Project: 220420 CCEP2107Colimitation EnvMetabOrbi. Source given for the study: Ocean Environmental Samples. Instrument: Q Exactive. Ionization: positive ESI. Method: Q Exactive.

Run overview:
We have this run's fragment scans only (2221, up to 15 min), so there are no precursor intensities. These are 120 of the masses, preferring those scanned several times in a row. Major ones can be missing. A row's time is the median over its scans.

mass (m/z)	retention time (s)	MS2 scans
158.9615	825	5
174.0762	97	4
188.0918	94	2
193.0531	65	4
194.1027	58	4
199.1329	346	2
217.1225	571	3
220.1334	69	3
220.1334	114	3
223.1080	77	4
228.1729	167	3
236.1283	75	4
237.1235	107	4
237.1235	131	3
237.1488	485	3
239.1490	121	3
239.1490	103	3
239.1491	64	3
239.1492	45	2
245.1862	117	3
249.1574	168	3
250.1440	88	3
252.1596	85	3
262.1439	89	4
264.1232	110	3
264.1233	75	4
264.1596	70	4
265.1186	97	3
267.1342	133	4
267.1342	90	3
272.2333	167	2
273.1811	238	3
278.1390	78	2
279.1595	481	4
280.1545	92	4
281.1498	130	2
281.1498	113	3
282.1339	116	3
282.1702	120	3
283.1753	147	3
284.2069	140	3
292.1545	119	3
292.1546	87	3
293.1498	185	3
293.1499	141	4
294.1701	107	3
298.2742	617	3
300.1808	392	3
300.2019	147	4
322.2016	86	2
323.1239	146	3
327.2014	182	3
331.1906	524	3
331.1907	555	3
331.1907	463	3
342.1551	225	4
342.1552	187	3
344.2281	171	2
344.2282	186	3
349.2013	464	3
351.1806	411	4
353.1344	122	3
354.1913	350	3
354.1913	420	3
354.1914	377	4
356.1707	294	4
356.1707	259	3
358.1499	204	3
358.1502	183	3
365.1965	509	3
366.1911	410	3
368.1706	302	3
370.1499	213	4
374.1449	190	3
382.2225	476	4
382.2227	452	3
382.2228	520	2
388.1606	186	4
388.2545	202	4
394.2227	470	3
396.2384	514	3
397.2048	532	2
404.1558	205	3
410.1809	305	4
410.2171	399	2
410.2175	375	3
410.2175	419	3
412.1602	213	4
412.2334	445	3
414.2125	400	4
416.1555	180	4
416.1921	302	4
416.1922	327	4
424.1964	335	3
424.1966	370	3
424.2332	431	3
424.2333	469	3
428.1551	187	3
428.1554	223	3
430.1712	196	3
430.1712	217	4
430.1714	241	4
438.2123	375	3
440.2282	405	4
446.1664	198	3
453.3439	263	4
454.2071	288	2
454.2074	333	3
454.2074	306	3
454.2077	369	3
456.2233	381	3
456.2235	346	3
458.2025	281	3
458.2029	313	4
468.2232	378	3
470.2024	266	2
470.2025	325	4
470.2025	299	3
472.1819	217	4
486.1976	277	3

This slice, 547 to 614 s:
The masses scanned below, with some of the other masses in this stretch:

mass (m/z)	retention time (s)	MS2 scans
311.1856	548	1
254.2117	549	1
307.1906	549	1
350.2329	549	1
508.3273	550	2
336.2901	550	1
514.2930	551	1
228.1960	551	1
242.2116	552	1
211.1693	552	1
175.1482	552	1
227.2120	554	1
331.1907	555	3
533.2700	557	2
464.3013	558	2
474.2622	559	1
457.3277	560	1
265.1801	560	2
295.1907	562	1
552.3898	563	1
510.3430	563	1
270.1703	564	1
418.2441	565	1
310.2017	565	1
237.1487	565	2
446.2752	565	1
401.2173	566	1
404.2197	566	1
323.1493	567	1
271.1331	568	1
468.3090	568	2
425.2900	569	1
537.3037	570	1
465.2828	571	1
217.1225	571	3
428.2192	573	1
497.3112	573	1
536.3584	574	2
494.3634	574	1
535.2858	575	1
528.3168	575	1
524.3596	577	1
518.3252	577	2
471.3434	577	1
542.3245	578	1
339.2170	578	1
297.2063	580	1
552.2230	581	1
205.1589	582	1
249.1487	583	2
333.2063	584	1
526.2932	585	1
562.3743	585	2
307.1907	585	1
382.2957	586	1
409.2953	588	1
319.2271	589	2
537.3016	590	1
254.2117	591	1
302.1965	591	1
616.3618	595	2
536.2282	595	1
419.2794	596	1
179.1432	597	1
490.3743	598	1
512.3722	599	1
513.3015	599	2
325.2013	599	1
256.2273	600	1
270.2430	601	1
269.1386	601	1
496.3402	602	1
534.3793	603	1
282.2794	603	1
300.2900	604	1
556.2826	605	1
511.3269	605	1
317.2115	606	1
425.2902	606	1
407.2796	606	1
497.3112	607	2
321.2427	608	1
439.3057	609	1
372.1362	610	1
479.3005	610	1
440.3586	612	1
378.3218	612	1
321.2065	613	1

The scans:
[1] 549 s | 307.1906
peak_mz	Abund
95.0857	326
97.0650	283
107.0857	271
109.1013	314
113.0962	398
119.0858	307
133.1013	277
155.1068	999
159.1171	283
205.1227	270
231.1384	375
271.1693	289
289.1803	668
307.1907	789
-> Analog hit: Dihydroartemisinin | CC1CCC2C(C)C(O)OC3OC4(C)CCC1C32OO4 | [M+H-2H2O]+ | delta +58.0419 | +C3H6O. 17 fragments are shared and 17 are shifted. Ion formula C18H27O4+. The formula is firmer than the structure.
Fragment ions: 307.1907: C18H27O4+ precursor | 289.1803: C18H25O3+ | 271.1693: C18H23O2+ | 231.1384: C15H19O2+ | 205.1227: C13H17O2+ | 155.1068: C9H15O2+ | 119.0858: C9H11+ | 113.0962: C7H13O+ | 107.0857: C8H11+ | 97.0650: C6H9O+ | 95.0857: C7H11+

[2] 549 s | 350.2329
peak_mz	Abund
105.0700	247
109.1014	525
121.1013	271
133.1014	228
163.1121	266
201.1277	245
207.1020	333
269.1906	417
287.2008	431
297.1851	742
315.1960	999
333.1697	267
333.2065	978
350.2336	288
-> Ion C20H32NO4+, likely [M+NH4]+ of C20H28O4; structure open. Confidence 0.95.
Fragment ions: 350.2336: C20H32NO4+ precursor | 333.2065: C20H29O4+ | 315.1960: C20H27O3+ | 297.1851: C20H25O2+ | 287.2008: C19H27O2+ | 269.1906: C19H25O+ | 207.1020: C12H15O3+ | 201.1277: C14H17O+ | 163.1121: C11H15O+ | 109.1014: C8H13+ | 105.0700: C8H9+

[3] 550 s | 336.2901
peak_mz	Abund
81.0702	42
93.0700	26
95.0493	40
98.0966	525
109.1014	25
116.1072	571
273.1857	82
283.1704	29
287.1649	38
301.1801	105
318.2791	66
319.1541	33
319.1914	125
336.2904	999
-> Ion C21H38NO2+, likely [M+H]+ of C21H37NO2; structure open. Confidence 0.94.
Fragment ions: 336.2904: C21H38NO2+ precursor | 318.2791: C21H36NO+ | 116.1072: C6H14NO+ | 109.1014: C8H13+ | 98.0966: C6H12N+ | 95.0493: C6H7O+ | 93.0700: C7H9+ | 81.0702: C6H9+

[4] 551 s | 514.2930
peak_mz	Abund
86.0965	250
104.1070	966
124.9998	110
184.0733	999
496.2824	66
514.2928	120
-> Level 3: LPC 18:5 | C26H44NO7P | [M+H]+.
Fragment ions: 514.2928: C26H45NO7P+ precursor | 496.2824: C26H43NO6P+ | 184.0733: C5H15NO4P+ | 124.9998: C2H6O4P+ | 104.1070: C5H14NO+ | 86.0965: C5H12N+

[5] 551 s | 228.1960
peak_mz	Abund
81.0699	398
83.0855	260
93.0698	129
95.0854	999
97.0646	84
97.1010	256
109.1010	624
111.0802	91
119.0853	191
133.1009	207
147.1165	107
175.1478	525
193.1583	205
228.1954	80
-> Ion formula C13H26NO2+; adduct and structure open. Confidence 1.00. Class: Fatty Acyls.
Fragment ions: 228.1954: C13H26NO2+ precursor | 193.1583: C13H21O+ | 175.1478: C13H19+ | 147.1165: C11H15+ | 119.0853: C9H11+ | 111.0802: C7H11O+ | 109.1010: C8H13+ | 97.1010: C7H13+ | 97.0646: C6H9O+ | 95.0854: C7H11+ | 93.0698: C7H9+ | 83.0855: C6H11+ | 81.0699: C6H9+

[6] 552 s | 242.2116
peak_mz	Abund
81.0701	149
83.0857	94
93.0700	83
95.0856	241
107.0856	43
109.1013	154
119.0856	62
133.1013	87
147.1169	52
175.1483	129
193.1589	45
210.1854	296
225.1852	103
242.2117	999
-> Ion formula C14H28NO2+; adduct and structure open. Confidence 1.00.
Fragment ions: 242.2117: C14H28NO2+ precursor | 225.1852: C14H25O2+ | 210.1854: C13H24NO+ | 193.1589: C13H21O+ | 175.1483: C13H19+ | 147.1169: C11H15+ | 119.0856: C9H11+ | 109.1013: C8H13+ | 107.0856: C8H11+ | 95.0856: C7H11+ | 93.0700: C7H9+ | 83.0857: C6H11+ | 81.0701: C6H9+

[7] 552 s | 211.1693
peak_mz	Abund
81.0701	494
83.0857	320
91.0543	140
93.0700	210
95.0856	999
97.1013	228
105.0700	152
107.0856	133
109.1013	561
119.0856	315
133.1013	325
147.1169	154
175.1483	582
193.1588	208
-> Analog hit: 3-hydroxylauric acid | CCCCCCCCCC(O)CC(=O)O | [M+H-H2O]+ | delta +12.0000 | +C. (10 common, 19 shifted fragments) Ion formula C13H23O2+. The link is tentative.
Fragment ions: 193.1588: C13H21O+ | 175.1483: C13H19+ | 147.1169: C11H15+ | 109.1013: C8H13+ | 107.0856: C8H11+ | 105.0700: C8H9+ | 97.1013: C7H13+ | 95.0856: C7H11+ | 93.0700: C7H9+ | 91.0543: C7H7+ | 83.0857: C6H11+ | 81.0701: C6H9+

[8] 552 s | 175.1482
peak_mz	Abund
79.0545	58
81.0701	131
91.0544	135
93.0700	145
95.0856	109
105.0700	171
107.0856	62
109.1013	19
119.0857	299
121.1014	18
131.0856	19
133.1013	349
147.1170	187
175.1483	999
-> Ion formula C13H19+; adduct and structure open. Confidence 1.00.
Candidates for C13H20O [M+H-H2O]+, with the chance of each: 2,5,5-trimethyl-1,3,6,7-tetrahydronaphthalen-2-ol, CC1(O)CC=C2C(=CCCC2(C)C)C1 (0.12) | CC1=CC2=CC(O)CC(C)(C)C2CC1 (in silico) (0.03) | other (0.85)
Fragment ions: 175.1483: C13H19+ precursor | 147.1170: C11H15+ | 131.0856: C10H11+ | 119.0857: C9H11+ | 109.1013: C8H13+ | 107.0856: C8H11+ | 105.0700: C8H9+ | 95.0856: C7H11+ | 93.0700: C7H9+ | 91.0544: C7H7+ | 81.0701: C6H9+ | 79.0545: C6H7+

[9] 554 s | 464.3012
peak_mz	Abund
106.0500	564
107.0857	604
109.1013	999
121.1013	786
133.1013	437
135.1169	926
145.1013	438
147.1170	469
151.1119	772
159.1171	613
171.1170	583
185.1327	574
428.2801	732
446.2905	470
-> Ion formula C26H42NO6+; adduct and structure open. Confidence 1.00.
Fragment ions: 446.2905: C26H40NO5+ | 428.2801: C26H38NO4+ | 185.1327: C14H17+ | 171.1170: C13H15+ | 159.1171: C12H15+ | 151.1119: C10H15O+ | 147.1170: C11H15+ | 135.1169: C10H15+ | 109.1013: C8H13+ | 107.0857: C8H11+ | 106.0500: C3H8NO3+

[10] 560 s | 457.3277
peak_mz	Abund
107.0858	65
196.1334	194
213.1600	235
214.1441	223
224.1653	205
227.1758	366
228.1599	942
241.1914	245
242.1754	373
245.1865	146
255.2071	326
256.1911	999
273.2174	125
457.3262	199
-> Ion C24H45N2O6+, likely [M+H]+ of C24H44N2O6; structure open. Confidence 0.96.
Fragment ions: 457.3262: C24H45N2O6+ precursor | 273.2174: C14H29N2O3+ | 256.1911: C14H26NO3+ | 255.2071: C14H27N2O2+ | 245.1865: C12H25N2O3+ | 242.1754: C13H24NO3+ | 241.1914: C13H25N2O2+ | 228.1599: C12H22NO3+ | 227.1758: C12H23N2O2+ | 224.1653: C13H22NO2+ | 214.1441: C11H20NO3+ | 213.1600: C11H21N2O2+ | 196.1334: C11H18NO2+ | 107.0858: C8H11+

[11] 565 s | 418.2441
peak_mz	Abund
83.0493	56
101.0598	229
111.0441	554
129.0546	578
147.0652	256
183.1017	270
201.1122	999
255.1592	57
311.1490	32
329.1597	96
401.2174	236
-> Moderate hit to (AA-BD)2 cylic, O=C1CCCCC(=O)OCCCCOC(=O)CCCCC(=O)OCCCCO1; C20H32O8 as [M+NH4]+. The formula is firmer than the structure.
Fragment ions: 401.2174: C20H33O8+ | 255.1592: C14H23O4+ | 201.1122: C10H17O4+ | 183.1017: C10H15O3+ | 147.0652: C6H11O4+ | 129.0546: C6H9O3+ | 111.0441: C6H7O2+ | 101.0598: C5H9O2+ | 83.0493: C5H7O+

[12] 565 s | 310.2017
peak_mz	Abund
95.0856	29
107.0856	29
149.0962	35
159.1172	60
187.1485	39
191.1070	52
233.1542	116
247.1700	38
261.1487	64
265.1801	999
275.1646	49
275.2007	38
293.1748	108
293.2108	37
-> Ion formula C17H28NO4+; adduct and structure open. Confidence 0.99.
Fragment ions: 293.1748: C17H25O4+ | 275.1646: C17H23O3+ | 265.1801: C16H25O3+ | 261.1487: C16H21O3+ | 233.1542: C15H21O2+ | 191.1070: C12H15O2+ | 159.1172: C12H15+

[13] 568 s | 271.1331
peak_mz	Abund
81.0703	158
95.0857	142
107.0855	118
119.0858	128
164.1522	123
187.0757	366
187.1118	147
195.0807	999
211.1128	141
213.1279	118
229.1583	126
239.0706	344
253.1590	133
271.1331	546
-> Ion formula C17H19O3+; adduct and structure open. Confidence 1.00.
Fragment ions: 271.1331: C17H19O3+ precursor | 213.1279: C15H17O+ | 211.1128: C15H15O+ | 195.0807: C14H11O+ | 187.1118: C13H15O+ | 187.0757: C12H11O2+ | 119.0858: C9H11+ | 107.0855: C8H11+ | 95.0857: C7H11+ | 81.0703: C6H9+

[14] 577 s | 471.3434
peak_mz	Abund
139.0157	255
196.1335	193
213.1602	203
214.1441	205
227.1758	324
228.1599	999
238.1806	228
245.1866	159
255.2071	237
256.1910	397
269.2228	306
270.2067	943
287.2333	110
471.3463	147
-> Ion C25H47N2O6+, likely [M+H]+ of C25H46N2O6; structure open. Confidence 1.00.
Fragment ions: 471.3463: C25H47N2O6+ precursor | 287.2333: C15H31N2O3+ | 270.2067: C15H28NO3+ | 269.2228: C15H29N2O2+ | 256.1910: C14H26NO3+ | 255.2071: C14H27N2O2+ | 245.1866: C12H25N2O3+ | 238.1806: C14H24NO2+ | 228.1599: C12H22NO3+ | 227.1758: C12H23N2O2+ | 214.1441: C11H20NO3+ | 213.1602: C11H21N2O2+ | 196.1335: C11H18NO2+

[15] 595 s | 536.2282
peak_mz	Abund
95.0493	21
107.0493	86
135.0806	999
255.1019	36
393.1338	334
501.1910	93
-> Ion C30H34NO8+, likely [M+NH4]+ of C30H30O8; structure open. Confidence 0.97. Class: Benzene and substituted derivatives.
Fragment ions: 501.1910: C30H29O7+ | 393.1338: C23H21O6+ | 135.0806: C9H11O+ | 107.0493: C7H7O+

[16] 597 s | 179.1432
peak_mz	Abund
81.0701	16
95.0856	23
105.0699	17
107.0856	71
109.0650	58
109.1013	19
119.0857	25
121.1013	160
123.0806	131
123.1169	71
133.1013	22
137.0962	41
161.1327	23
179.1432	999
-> Ion C12H19O+, likely [M+H]+ of C12H18O; structure open. Confidence 0.78.
Fragment ions: 179.1432: C12H19O+ precursor | 161.1327: C12H17+ | 137.0962: C9H13O+ | 123.1169: C9H15+ | 123.0806: C8H11O+ | 119.0857: C9H11+ | 109.1013: C8H13+ | 109.0650: C7H9O+ | 107.0856: C8H11+ | 105.0699: C8H9+ | 95.0856: C7H11+ | 81.0701: C6H9+

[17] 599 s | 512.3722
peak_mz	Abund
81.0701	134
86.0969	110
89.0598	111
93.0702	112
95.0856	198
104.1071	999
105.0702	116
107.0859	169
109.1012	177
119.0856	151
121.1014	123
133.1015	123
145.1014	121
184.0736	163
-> Ion C25H55NO7P+, likely [M+H]+ of C25H54NO7P; structure open. Confidence 0.87. Class: Glycerophospholipids. A better scan would help confirm this.
Fragment ions: 184.0736: C5H15NO4P+ | 119.0856: C9H11+ | 109.1012: C8H13+ | 107.0859: C8H11+ | 105.0702: C8H9+ | 104.1071: C5H14NO+ | 95.0856: C7H11+ | 93.0702: C7H9+ | 86.0969: C5H12N+ | 81.0701: C6H9+

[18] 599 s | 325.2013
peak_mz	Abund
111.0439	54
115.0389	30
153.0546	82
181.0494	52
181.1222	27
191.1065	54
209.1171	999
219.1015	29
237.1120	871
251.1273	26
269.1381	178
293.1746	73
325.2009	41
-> Best ion formula, uncertain: C18H29O5+. Confidence 0.84.
Fragment ions: 325.2009: C18H29O5+ precursor | 293.1746: C17H25O4+ | 269.1381: C14H21O5+ | 237.1120: C13H17O4+ | 209.1171: C12H17O3+ | 191.1065: C12H15O2+ | 181.0494: C9H9O4+ | 153.0546: C8H9O3+ | 111.0439: C6H7O2+

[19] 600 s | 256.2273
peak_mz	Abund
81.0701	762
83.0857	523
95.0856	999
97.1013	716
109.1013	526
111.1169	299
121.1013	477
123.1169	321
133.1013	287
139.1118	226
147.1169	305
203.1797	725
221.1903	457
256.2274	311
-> Ion formula C15H30NO2+; adduct and structure open. Confidence 0.99.
Fragment ions: 256.2274: C15H30NO2+ precursor | 221.1903: C15H25O+ | 203.1797: C15H23+ | 139.1118: C9H15O+ | 123.1169: C9H15+ | 111.1169: C8H15+ | 109.1013: C8H13+ | 97.1013: C7H13+ | 95.0856: C7H11+ | 83.0857: C6H11+ | 81.0701: C6H9+

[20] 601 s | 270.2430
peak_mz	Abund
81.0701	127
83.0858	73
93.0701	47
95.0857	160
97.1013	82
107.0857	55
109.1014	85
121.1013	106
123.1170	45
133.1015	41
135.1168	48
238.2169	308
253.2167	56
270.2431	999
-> Ion formula C16H32NO2+; adduct and structure open. Confidence 1.00.
Fragment ions: 270.2431: C16H32NO2+ precursor | 253.2167: C16H29O2+ | 238.2169: C15H28NO+ | 135.1168: C10H15+ | 123.1170: C9H15+ | 109.1014: C8H13+ | 107.0857: C8H11+ | 97.1013: C7H13+ | 95.0857: C7H11+ | 93.0701: C7H9+ | 83.0858: C6H11+ | 81.0701: C6H9+

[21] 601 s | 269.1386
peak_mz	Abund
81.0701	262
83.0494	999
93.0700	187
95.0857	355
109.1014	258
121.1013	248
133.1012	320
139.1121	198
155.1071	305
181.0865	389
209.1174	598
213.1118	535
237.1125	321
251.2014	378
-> Ion formula C14H21O5+; adduct and structure open. Confidence 0.99.
Fragment ions: 237.1125: C13H17O4+ | 213.1118: C11H17O4+ | 209.1174: C12H17O3+ | 181.0865: C10H13O3+ | 155.1071: C9H15O2+ | 139.1121: C9H15O+ | 109.1014: C8H13+ | 95.0857: C7H11+ | 93.0700: C7H9+ | 83.0494: C5H7O+ | 81.0701: C6H9+

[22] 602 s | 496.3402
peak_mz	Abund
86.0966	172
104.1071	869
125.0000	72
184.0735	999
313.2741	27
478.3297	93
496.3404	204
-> LPC 16:0, C24H50NO7P, [M+H]+; lysophosphatidylcholine by its class-specific fragments. Branching and the place of the chain on the backbone are not determined.
Fragment ions: 496.3404: C24H51NO7P+ precursor | 478.3297: C24H49NO6P+ | 184.0735: C5H15NO4P+ | 125.0000: C2H6O4P+ | 104.1071: C5H14NO+ | 86.0966: C5H12N+

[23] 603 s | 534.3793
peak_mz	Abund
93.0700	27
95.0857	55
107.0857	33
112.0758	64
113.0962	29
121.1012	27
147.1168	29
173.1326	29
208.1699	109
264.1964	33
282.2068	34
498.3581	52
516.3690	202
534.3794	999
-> Ion formula C31H52NO6+; adduct and structure open. Confidence 0.97.
Fragment ions: 534.3794: C31H52NO6+ precursor | 516.3690: C31H50NO5+ | 498.3581: C31H48NO4+ | 282.2068: C16H28NO3+ | 264.1964: C16H26NO2+ | 208.1699: C13H22NO+ | 173.1326: C13H17+ | 147.1168: C11H15+ | 113.0962: C7H13O+ | 112.0758: C6H10NO+ | 107.0857: C8H11+ | 95.0857: C7H11+ | 93.0700: C7H9+

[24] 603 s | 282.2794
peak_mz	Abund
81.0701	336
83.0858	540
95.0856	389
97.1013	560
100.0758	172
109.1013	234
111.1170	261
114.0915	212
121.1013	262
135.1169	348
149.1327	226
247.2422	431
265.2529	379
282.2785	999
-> Ion formula C18H36NO+; adduct and structure open. Confidence 1.00. Class: Fatty Acyls.
Fragment ions: 282.2785: C18H36NO+ precursor | 265.2529: C18H33O+ | 247.2422: C18H31+ | 149.1327: C11H17+ | 135.1169: C10H15+ | 114.0915: C6H12NO+ | 111.1170: C8H15+ | 109.1013: C8H13+ | 100.0758: C5H10NO+ | 97.1013: C7H13+ | 95.0856: C7H11+ | 83.0858: C6H11+ | 81.0701: C6H9+

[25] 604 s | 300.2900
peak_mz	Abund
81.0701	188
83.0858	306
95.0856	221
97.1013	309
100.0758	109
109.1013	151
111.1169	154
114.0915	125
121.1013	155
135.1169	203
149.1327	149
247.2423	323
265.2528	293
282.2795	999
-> Ion formula C18H38NO2+; adduct and structure open. Confidence 1.00.
Fragment ions: 282.2795: C18H36NO+ | 265.2528: C18H33O+ | 247.2423: C18H31+ | 149.1327: C11H17+ | 135.1169: C10H15+ | 114.0915: C6H12NO+ | 111.1169: C8H15+ | 109.1013: C8H13+ | 100.0758: C5H10NO+ | 97.1013: C7H13+ | 95.0856: C7H11+ | 83.0858: C6H11+ | 81.0701: C6H9+

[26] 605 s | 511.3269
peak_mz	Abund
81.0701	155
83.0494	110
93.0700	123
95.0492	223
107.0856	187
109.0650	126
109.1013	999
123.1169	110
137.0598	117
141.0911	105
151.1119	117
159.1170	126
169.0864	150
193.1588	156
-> Ion C28H47O8+, likely [M+H]+ of C28H46O8; structure open. Confidence 0.93.
Fragment ions: 193.1588: C13H21O+ | 169.0864: C9H13O3+ | 159.1170: C12H15+ | 151.1119: C10H15O+ | 141.0911: C8H13O2+ | 137.0598: C8H9O2+ | 123.1169: C9H15+ | 109.1013: C8H13+ | 109.0650: C7H9O+ | 107.0856: C8H11+ | 95.0492: C6H7O+ | 93.0700: C7H9+ | 83.0494: C5H7O+ | 81.0701: C6H9+

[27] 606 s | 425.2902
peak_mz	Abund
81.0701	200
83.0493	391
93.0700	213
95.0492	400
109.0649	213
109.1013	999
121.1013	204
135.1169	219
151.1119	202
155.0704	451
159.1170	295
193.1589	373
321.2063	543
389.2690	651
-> Ion formula C24H41O6+; adduct and structure open. Confidence 1.00.
Fragment ions: 389.2690: C24H37O4+ | 321.2063: C19H29O4+ | 193.1589: C13H21O+ | 159.1170: C12H15+ | 155.0704: C8H11O3+ | 151.1119: C10H15O+ | 135.1169: C10H15+ | 109.1013: C8H13+ | 109.0649: C7H9O+ | 95.0492: C6H7O+ | 93.0700: C7H9+ | 83.0493: C5H7O+ | 81.0701: C6H9+

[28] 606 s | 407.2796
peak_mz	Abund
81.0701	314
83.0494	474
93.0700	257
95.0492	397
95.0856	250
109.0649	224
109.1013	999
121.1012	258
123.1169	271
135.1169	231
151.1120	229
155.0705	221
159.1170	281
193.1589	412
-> Ion formula C24H39O5+; adduct and structure open. Confidence 1.00.
Fragment ions: 193.1589: C13H21O+ | 159.1170: C12H15+ | 155.0705: C8H11O3+ | 151.1120: C10H15O+ | 135.1169: C10H15+ | 123.1169: C9H15+ | 109.1013: C8H13+ | 109.0649: C7H9O+ | 95.0856: C7H11+ | 95.0492: C6H7O+ | 93.0700: C7H9+ | 83.0494: C5H7O+ | 81.0701: C6H9+

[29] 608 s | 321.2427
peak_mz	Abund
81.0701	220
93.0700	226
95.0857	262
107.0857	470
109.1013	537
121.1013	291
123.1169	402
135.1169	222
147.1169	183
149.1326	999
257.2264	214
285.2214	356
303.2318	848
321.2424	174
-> Ion C20H33O3+, likely [M+H]+ of C20H32O3; structure open. Confidence 0.84. Class: Prenol lipids.
Fragment ions: 321.2424: C20H33O3+ precursor | 303.2318: C20H31O2+ | 285.2214: C20H29O+ | 257.2264: C19H29+ | 149.1326: C11H17+ | 147.1169: C11H15+ | 135.1169: C10H15+ | 123.1169: C9H15+ | 109.1013: C8H13+ | 107.0857: C8H11+ | 95.0857: C7H11+ | 93.0700: C7H9+ | 81.0701: C6H9+

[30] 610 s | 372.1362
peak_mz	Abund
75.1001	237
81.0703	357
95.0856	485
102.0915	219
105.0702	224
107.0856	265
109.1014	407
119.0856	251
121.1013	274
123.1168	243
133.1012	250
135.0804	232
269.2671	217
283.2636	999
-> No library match. Formula: undetermined. By mass alone: 135.0804 C9H11O+, 123.1168 C9H15+, 119.0856 C9H11+, 109.1014 C8H13+, 107.0856 C8H11+, 105.0702 C8H9+, 102.0915 C5H12NO+, 95.0856 C7H11+, 81.0703 C6H9+.

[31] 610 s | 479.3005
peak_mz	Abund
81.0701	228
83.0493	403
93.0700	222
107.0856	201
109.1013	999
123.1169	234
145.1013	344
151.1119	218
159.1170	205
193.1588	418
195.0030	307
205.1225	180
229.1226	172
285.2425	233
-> Ion formula C27H43O7+; adduct and structure open. Confidence 1.00.
Fragment ions: 285.2425: C17H33O3+ | 229.1226: C15H17O2+ | 205.1225: C13H17O2+ | 193.1588: C13H21O+ | 159.1170: C12H15+ | 151.1119: C10H15O+ | 123.1169: C9H15+ | 109.1013: C8H13+ | 107.0856: C8H11+ | 93.0700: C7H9+ | 83.0493: C5H7O+ | 81.0701: C6H9+

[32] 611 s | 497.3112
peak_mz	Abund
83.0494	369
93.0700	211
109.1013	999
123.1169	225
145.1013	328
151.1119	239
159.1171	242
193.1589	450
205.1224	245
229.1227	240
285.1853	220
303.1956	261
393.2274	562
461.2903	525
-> Ion formula C27H45O8+; adduct and structure open. Confidence 0.98.
Fragment ions: 461.2903: C27H41O6+ | 393.2274: C22H33O6+ | 303.1956: C19H27O3+ | 229.1227: C15H17O2+ | 205.1224: C13H17O2+ | 193.1589: C13H21O+ | 159.1171: C12H15+ | 151.1119: C10H15O+ | 123.1169: C9H15+ | 109.1013: C8H13+ | 93.0700: C7H9+ | 83.0494: C5H7O+

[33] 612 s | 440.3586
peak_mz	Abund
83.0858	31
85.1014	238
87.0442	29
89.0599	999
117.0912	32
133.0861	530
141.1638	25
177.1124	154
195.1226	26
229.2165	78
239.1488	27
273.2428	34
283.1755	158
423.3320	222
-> Ion C22H50NO7+, likely [M+NH4]+ of C22H46O7; structure open. Confidence 0.99. Class: Organooxygen compounds.
Candidates for C22H46O7 [M+NH4]+, with the chance of each: CCCCCCCCCCOCCOCCOCCOCCOCCOCCO (0.45) | CC(C)CCCCCCCOCCOCCOCCOCCOCCOCCO (0.06) | other (0.49)
Fragment ions: 423.3320: C22H47O7+ | 283.1755: C12H27O7+ | 229.2165: C14H29O2+ | 177.1124: C8H17O4+ | 89.0599: C4H9O2+ | 85.1014: C6H13+

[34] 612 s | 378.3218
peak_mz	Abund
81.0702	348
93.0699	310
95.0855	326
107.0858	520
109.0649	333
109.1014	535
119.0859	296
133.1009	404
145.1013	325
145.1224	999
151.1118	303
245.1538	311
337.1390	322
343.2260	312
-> Best ion formula, uncertain: C20H44NO5+. This spectrum alone may not be enough to confirm it. Confidence 0.56.
Candidates for C20H40O5 [M+NH4]+, with the chance of each: 1,6,11,16,21-pentaoxacyclopentacosane, C1CCOCCCCOCCCCOCCCCOCCCCOC1 (0.29) | other (0.71)
Fragment ions: 151.1118: C10H15O+ | 145.1224: C8H17O2+ | 119.0859: C9H11+ | 109.1014: C8H13+ | 109.0649: C7H9O+ | 107.0858: C8H11+ | 95.0855: C7H11+ | 93.0699: C7H9+ | 81.0702: C6H9+

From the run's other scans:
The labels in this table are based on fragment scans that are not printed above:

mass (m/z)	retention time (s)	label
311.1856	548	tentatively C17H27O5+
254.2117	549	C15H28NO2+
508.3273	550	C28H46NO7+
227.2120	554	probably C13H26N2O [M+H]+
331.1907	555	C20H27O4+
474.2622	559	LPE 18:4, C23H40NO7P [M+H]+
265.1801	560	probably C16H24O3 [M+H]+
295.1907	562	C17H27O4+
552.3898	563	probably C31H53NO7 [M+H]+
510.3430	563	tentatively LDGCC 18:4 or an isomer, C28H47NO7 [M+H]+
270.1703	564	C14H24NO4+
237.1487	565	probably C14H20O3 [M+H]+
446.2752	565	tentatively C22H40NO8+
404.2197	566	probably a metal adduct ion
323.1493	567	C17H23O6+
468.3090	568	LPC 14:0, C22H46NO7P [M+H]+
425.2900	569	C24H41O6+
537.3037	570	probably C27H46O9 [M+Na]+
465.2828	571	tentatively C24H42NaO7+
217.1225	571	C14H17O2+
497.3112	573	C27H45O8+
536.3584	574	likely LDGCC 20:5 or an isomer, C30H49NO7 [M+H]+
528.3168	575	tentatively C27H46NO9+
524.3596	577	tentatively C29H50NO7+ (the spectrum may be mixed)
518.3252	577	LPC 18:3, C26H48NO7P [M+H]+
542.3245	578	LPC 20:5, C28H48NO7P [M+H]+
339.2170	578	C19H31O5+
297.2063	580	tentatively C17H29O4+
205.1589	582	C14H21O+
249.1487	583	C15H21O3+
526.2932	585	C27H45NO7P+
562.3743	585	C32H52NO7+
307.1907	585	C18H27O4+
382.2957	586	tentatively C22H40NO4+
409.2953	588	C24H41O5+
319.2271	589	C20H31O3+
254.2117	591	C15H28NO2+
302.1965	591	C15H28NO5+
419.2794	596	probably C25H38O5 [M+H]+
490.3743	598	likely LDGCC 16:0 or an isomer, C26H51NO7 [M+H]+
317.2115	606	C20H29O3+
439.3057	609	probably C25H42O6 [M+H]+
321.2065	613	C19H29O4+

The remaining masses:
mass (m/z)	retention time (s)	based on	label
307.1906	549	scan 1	C18H27O4+
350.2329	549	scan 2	probably C20H28O4 [M+NH4]+
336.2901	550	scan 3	probably C21H37NO2 [M+H]+
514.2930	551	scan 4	LPC 18:5, C26H44NO7P [M+H]+
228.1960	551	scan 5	C13H26NO2+
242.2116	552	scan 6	C14H28NO2+
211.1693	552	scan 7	C13H23O2+
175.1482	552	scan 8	C13H19+
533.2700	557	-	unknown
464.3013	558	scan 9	C26H42NO6+
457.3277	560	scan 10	probably C24H44N2O6 [M+H]+
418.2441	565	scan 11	tentatively (AA-BD)2 cylic or an isomer, C20H32O8 [M+NH4]+, usually a lab contaminant
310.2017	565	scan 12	C17H28NO4+
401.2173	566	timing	probably [M+H]+ of the molecule that gives 418.2441 (tentatively (AA-BD)2 cylic or an isomer), usually a lab contaminant
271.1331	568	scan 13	C17H19O3+
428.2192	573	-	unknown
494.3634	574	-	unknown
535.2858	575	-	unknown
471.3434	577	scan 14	probably C25H46N2O6 [M+H]+
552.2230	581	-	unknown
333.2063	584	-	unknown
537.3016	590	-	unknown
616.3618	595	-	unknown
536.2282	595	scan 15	probably C30H30O8 [M+NH4]+
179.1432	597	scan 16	probably C12H18O [M+H]+
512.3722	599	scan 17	probably C25H54NO7P [M+H]+
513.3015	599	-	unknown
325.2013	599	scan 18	tentatively C18H29O5+
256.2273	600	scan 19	C15H30NO2+
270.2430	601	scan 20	C16H32NO2+
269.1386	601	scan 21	C14H21O5+
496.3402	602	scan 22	LPC 16:0, C24H50NO7P [M+H]+
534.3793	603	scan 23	C31H52NO6+
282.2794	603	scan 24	C18H36NO+
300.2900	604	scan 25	C18H38NO2+
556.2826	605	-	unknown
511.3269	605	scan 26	probably C28H46O8 [M+H]+
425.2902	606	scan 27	C24H41O6+
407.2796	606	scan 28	C24H39O5+
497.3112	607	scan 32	C27H45O8+
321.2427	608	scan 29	probably C20H32O3 [M+H]+
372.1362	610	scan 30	unknown
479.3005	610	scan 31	C27H43O7+
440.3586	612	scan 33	probably C22H46O7 [M+NH4]+
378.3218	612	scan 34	tentatively C20H44NO5+

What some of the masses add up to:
- At 565 s, 2 masses probably come from one molecule, tentatively (AA-BD)2 cylic or an isomer (C20H32O8), usually a lab contaminant: 418.2441 [M+NH4]+ and 401.2173 [M+H]+.